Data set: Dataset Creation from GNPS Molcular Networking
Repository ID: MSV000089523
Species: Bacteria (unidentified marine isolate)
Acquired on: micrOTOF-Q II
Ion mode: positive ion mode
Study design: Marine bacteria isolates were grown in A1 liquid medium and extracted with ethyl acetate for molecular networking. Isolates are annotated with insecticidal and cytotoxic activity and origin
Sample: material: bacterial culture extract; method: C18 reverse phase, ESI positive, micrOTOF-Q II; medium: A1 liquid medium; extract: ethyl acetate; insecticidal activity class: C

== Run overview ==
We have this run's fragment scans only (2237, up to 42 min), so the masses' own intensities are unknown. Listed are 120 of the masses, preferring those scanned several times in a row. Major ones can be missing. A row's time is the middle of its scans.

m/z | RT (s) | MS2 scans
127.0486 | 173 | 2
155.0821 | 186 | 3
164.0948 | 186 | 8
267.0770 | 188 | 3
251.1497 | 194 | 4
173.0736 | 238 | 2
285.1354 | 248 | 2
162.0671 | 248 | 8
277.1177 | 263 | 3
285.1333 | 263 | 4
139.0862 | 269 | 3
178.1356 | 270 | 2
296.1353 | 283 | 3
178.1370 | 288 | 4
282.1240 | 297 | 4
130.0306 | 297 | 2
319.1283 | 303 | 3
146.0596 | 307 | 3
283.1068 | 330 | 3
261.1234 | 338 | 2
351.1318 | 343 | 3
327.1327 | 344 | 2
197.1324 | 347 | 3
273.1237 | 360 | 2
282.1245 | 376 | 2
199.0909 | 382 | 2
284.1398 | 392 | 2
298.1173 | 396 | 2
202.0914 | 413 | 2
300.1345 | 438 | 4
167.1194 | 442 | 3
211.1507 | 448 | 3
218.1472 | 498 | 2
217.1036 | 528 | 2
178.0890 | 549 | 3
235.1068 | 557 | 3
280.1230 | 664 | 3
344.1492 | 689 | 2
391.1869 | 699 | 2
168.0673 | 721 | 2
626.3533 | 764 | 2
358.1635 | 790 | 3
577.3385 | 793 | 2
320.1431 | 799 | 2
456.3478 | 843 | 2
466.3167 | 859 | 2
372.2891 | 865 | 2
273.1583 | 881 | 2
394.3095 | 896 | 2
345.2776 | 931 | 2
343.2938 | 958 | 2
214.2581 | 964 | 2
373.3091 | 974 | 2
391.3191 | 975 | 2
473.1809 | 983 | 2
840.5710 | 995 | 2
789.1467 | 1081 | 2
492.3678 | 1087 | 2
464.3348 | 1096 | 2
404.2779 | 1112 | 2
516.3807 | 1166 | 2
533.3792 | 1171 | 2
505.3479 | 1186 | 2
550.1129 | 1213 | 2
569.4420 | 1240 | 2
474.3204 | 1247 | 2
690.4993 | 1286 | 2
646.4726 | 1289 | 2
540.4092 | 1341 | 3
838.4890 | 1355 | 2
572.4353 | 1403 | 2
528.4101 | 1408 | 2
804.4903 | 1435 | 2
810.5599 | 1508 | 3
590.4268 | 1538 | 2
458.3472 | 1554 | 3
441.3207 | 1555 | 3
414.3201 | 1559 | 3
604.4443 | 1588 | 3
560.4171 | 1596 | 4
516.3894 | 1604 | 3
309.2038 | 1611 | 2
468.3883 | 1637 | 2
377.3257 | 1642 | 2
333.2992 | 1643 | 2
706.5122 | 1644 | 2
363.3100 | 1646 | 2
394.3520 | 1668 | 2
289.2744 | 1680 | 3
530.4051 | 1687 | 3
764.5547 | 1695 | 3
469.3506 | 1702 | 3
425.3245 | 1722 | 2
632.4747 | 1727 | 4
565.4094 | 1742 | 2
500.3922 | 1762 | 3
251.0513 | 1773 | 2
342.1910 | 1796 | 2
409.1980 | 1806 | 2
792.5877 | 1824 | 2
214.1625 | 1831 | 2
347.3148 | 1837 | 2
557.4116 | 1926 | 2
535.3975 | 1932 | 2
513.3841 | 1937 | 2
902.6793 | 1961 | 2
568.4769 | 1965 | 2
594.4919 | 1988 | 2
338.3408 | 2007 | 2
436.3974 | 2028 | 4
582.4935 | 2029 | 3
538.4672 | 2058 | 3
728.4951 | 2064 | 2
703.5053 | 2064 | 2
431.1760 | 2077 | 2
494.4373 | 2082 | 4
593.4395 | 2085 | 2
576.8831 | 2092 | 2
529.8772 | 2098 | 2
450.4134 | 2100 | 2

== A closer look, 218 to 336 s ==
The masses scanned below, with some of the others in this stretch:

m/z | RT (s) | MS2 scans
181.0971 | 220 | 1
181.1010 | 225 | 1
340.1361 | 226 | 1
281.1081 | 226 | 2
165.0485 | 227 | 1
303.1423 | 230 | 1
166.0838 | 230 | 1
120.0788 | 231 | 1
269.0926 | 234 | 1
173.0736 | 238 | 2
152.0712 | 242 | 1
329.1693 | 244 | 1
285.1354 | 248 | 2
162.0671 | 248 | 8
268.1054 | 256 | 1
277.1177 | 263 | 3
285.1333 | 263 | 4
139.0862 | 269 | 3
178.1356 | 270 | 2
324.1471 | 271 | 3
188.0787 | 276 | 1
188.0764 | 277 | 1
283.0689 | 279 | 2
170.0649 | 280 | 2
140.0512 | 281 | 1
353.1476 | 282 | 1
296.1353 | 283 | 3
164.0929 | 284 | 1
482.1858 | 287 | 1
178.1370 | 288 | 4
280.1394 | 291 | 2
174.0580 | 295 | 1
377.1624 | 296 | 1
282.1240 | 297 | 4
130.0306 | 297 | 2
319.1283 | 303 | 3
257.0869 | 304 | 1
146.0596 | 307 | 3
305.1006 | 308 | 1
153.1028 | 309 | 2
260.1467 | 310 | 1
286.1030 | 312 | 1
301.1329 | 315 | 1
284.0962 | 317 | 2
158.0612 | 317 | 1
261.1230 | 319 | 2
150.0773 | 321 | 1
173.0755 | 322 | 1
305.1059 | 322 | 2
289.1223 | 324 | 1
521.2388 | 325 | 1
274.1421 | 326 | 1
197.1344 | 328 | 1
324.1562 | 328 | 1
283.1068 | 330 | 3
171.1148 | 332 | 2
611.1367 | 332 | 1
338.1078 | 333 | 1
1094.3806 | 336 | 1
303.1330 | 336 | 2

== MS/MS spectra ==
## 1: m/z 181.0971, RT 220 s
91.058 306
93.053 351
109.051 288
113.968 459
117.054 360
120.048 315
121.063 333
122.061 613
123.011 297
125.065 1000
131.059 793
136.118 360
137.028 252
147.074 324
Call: Not annotated.

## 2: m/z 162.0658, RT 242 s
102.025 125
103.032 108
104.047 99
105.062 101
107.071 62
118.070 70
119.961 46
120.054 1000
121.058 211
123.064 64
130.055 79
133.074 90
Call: Precursor loses C2H2O to 120.054. Tentative formulas, best first: C8H8N3O+ 0.39.

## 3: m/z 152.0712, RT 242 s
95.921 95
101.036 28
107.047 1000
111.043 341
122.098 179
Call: Composition C8H10NO2+; not identified further.
Assigned peaks: m/z 107.047 C7H7O+; m/z 111.043 C6H7O2+

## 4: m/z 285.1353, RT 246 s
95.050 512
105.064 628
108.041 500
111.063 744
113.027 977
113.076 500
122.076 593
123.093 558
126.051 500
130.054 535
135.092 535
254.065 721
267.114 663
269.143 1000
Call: Tentative composition C15H17N4O2+. A better scan would help confirm this.

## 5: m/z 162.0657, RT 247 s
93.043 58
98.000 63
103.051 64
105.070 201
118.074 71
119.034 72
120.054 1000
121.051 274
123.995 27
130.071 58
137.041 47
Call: Precursor loses C2H2O to 120.054. Tentative formulas, best first: C8H8N3O+ 0.38.

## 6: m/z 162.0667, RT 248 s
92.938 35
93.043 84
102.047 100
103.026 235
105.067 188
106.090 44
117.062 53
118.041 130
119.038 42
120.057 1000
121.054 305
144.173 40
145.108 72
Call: Tentative composition C8H8N3O+. The call may need more than this one scan.

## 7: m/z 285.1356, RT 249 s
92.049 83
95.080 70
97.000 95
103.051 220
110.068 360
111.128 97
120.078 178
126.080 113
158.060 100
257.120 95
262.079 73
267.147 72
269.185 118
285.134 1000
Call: Tentative composition C15H17N4O2+. A better scan would help confirm this.

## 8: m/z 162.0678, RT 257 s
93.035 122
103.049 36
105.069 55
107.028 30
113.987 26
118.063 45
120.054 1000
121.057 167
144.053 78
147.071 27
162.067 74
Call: Tentative formulas, best first: C8H8N3O+ 0.34.

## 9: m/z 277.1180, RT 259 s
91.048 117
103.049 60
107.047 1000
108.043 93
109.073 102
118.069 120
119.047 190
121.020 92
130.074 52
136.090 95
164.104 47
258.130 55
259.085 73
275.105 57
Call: Tentatively cyclo(3-Hydroxy-Pro-Tyr), O=C1NC(Cc2ccc(O)cc2)C(=O)N2CC(O)CC12 or a related isomer (C14H16N2O4, [M+H]+). Likely class: Carboxylic acids and derivatives. A better scan would help confirm this.
Structure candidates for C14H16N2O4 [M+H]+, most likely first: cyclo(3-Hydroxy-Pro-Tyr), O=C1NC(Cc2ccc(O)cc2)C(=O)N2CC(O)CC12, p=39%; something else, p=61%
Assigned peaks: m/z 91.048 C2H7N2O2+; m/z 103.049 C3H7N2O2+; m/z 107.047 C7H7O+; m/z 108.043 C6H6NO+; m/z 119.047 C8H7O+; m/z 164.104 C10H14NO+

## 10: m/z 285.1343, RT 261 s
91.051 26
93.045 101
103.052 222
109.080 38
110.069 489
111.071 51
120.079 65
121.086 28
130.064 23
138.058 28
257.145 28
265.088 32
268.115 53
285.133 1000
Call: Tentative composition C15H17N4O2+.

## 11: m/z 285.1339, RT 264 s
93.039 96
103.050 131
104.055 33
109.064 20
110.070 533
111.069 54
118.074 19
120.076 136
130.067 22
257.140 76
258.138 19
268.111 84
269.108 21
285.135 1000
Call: Tentative composition C15H17N4O2+. Likely class: Carboxylic acids and derivatives.
Assigned peaks: m/z 103.050 C3H7N2O2+; m/z 110.070 C5H8N3+; m/z 120.076 C3H10N3O2+; m/z 257.140 C14H17N4O+; m/z 285.135 C15H17N4O2+ (precursor)

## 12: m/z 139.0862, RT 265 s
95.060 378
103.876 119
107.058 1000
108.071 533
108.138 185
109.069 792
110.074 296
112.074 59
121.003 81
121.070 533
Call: C7H11N2O+; most likely C7H10N2O as [M+H]+. No structure assigned.

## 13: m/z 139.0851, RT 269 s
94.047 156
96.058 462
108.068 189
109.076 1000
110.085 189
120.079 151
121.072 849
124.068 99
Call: Composition C7H11N2O+; not identified further.
Assigned peaks: m/z 109.076 C6H9N2+

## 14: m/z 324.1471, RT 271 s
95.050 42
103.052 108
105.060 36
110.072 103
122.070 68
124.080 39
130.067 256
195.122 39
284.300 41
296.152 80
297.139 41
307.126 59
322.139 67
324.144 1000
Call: Precursor loses CO to 296.152. Fragments with one fitting formula: 95.050 C6H7O+. Tentative formulas, best first: C13H26NO6S+ 0.27.

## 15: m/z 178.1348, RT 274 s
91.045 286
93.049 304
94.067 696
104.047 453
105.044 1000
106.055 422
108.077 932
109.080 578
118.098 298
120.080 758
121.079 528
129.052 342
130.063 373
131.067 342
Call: Fragments with one fitting formula: 94.067 C6H8N+.

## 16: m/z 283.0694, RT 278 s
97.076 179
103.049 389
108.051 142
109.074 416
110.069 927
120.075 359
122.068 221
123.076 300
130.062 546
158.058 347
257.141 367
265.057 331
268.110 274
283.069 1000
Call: Precursor loses H2O to 265.057. Fragments with one fitting formula: 97.076 C5H9N2+.

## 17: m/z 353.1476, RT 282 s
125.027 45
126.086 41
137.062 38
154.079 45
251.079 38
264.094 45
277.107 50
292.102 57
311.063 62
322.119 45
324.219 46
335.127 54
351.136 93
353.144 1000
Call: No annotation.

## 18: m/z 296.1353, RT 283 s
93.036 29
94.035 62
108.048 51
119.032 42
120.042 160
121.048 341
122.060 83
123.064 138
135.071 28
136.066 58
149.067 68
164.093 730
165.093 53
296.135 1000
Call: C12H17N5O4, [M+H]+: N6,N6-Dimethyladenosine or an isomer (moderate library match). C1(O)C(O)C(CO)OC1n1cnc2c(N(C)C)ncnc21. Compound class: Nucleosides, nucleotides, and analogues / Purine nucleosides.
Assigned peaks: m/z 121.048 C4H9O4+; m/z 122.060 C7H8NO+; m/z 164.093 C7H10N5+; m/z 296.135 C12H18N5O4+ (precursor)

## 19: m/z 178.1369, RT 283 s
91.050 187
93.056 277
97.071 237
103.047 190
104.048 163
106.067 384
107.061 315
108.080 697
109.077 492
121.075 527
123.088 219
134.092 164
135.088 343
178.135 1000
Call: Fragments with one fitting formula: 109.077 C6H9N2+.

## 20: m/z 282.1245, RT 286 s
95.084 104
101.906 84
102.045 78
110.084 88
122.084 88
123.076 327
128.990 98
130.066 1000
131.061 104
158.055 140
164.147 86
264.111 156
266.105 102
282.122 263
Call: Tentative composition C16H16N3O2+.
Assigned peaks: m/z 95.084 C7H11+; m/z 130.066 C9H8N+; m/z 131.061 C8H7N2+; m/z 264.111 C16H14N3O+; m/z 282.122 C16H16N3O2+ (precursor)

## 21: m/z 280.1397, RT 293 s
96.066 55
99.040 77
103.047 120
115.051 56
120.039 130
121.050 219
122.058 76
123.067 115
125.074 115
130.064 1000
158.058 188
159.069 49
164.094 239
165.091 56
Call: Unknown.

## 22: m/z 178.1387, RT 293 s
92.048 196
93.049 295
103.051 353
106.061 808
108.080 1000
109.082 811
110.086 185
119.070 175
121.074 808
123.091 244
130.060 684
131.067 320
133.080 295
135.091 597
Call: Precursor loses C2H7N to 133.080.

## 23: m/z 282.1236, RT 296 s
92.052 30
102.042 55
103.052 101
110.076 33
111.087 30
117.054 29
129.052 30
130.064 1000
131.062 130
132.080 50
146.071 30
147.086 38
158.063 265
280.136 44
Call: Tentative composition C16H16N3O2+.
Assigned peaks: m/z 103.052 C8H7+; m/z 130.064 C9H8N+; m/z 132.080 C9H10N+

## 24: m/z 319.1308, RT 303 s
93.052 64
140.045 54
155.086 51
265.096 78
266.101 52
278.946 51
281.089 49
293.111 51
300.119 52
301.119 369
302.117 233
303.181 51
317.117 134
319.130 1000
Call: Precursor loses H2O to 301.119, 3 H2O to 265.096.

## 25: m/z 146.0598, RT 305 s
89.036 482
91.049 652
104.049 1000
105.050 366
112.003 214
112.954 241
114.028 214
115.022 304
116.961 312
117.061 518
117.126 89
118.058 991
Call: Precursor loses C2H2O to 104.049.

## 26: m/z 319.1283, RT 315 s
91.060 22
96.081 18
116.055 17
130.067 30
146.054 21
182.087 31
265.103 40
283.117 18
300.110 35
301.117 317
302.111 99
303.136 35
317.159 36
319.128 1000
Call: Precursor loses H2O to 301.117. Fragments with one fitting formula: 96.081 C6H10N+.

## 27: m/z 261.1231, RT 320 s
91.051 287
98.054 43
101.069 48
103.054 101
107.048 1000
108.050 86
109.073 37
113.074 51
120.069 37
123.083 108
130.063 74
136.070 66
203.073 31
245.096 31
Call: [M+H]+ of C14H16N2O3; probably cyclo(tyrosyl-prolyl), O=C1NC(Cc2ccc(O)cc2)C(=O)N2CCCC12 or a near isomer.
Assigned peaks: m/z 91.051 C2H7N2O2+; m/z 101.069 C4H9N2O+; m/z 103.054 C8H7+; m/z 107.048 C7H7O+; m/z 130.063 C9H8N+

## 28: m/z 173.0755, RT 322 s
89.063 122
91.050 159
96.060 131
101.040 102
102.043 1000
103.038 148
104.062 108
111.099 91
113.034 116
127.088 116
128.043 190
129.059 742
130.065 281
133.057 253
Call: Fragments with one fitting formula: 127.088 C6H11N2O+.

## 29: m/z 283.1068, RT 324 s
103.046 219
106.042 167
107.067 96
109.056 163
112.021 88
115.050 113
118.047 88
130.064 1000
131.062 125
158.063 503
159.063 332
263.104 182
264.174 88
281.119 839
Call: Composition C14H16N2NaO3+; not identified further. Another ion of the same compound would help confirm this.

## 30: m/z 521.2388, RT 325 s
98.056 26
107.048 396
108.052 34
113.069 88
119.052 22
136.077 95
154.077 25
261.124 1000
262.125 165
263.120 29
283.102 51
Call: Composition C28H33N4O6+; not identified further. Likely class: Carboxylic acids and derivatives.
Assigned peaks: m/z 107.048 C7H7O+; m/z 113.069 C5H9N2O+; m/z 136.077 C8H10NO+; m/z 283.102 C11H15N4O5+

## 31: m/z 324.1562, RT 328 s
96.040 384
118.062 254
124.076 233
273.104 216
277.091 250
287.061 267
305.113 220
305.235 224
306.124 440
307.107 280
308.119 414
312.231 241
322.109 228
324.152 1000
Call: No confident match or formula.

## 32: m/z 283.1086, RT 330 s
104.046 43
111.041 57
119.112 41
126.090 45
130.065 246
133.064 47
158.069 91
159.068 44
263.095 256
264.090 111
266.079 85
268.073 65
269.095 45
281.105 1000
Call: Tentative composition C14H16N2NaO3+. Another ion of the same compound would help confirm this. Much of the strong signal is not assigned to this ion.

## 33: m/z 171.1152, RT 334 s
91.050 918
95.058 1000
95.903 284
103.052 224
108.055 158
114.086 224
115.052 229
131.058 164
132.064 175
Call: Precursor loses C4H8 to 115.052, C5H8 to 103.052.

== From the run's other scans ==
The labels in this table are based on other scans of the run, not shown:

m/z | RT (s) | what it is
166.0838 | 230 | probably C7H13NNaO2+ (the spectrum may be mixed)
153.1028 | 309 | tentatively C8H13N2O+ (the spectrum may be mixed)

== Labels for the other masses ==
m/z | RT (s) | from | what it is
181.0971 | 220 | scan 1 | not assigned
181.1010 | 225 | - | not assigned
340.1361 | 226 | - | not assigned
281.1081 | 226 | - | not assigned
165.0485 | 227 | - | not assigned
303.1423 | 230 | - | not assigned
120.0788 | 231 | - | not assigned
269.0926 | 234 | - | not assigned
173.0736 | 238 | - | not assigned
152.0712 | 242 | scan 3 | C8H10NO2+
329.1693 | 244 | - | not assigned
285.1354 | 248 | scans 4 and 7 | tentatively C15H17N4O2+
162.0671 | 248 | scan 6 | tentatively C8H8N3O+
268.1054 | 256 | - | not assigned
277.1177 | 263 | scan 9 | tentatively cyclo(3-Hydroxy-Pro-Tyr) or an isomer, C14H16N2O4 [M+H]+
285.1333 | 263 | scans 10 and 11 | tentatively C15H17N4O2+
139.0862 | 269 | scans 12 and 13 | probably C7H10N2O [M+H]+
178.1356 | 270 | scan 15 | not assigned
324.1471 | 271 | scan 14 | not assigned
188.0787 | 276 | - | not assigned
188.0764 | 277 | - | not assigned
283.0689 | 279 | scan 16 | not assigned
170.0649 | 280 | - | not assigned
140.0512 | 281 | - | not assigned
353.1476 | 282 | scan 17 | not assigned
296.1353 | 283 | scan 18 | tentatively N6,N6-Dimethyladenosine or an isomer, C12H17N5O4 [M+H]+
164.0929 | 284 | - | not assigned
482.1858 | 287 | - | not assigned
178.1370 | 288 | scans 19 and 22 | not assigned
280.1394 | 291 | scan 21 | not assigned
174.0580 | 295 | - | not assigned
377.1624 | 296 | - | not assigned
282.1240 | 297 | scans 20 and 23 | tentatively C16H16N3O2+
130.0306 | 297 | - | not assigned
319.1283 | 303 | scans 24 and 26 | not assigned
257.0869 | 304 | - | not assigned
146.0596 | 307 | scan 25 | not assigned
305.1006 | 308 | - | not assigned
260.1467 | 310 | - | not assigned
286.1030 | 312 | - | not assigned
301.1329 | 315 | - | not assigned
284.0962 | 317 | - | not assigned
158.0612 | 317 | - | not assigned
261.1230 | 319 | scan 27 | likely cyclo(tyrosyl-prolyl) or an isomer, C14H16N2O3 [M+H]+
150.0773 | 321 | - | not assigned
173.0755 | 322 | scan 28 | not assigned
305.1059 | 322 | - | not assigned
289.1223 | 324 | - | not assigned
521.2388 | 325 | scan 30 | C28H33N4O6+
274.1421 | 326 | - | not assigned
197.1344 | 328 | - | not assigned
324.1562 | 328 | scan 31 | not assigned
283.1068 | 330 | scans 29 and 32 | probably C14H16N2NaO3+
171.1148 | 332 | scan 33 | not assigned
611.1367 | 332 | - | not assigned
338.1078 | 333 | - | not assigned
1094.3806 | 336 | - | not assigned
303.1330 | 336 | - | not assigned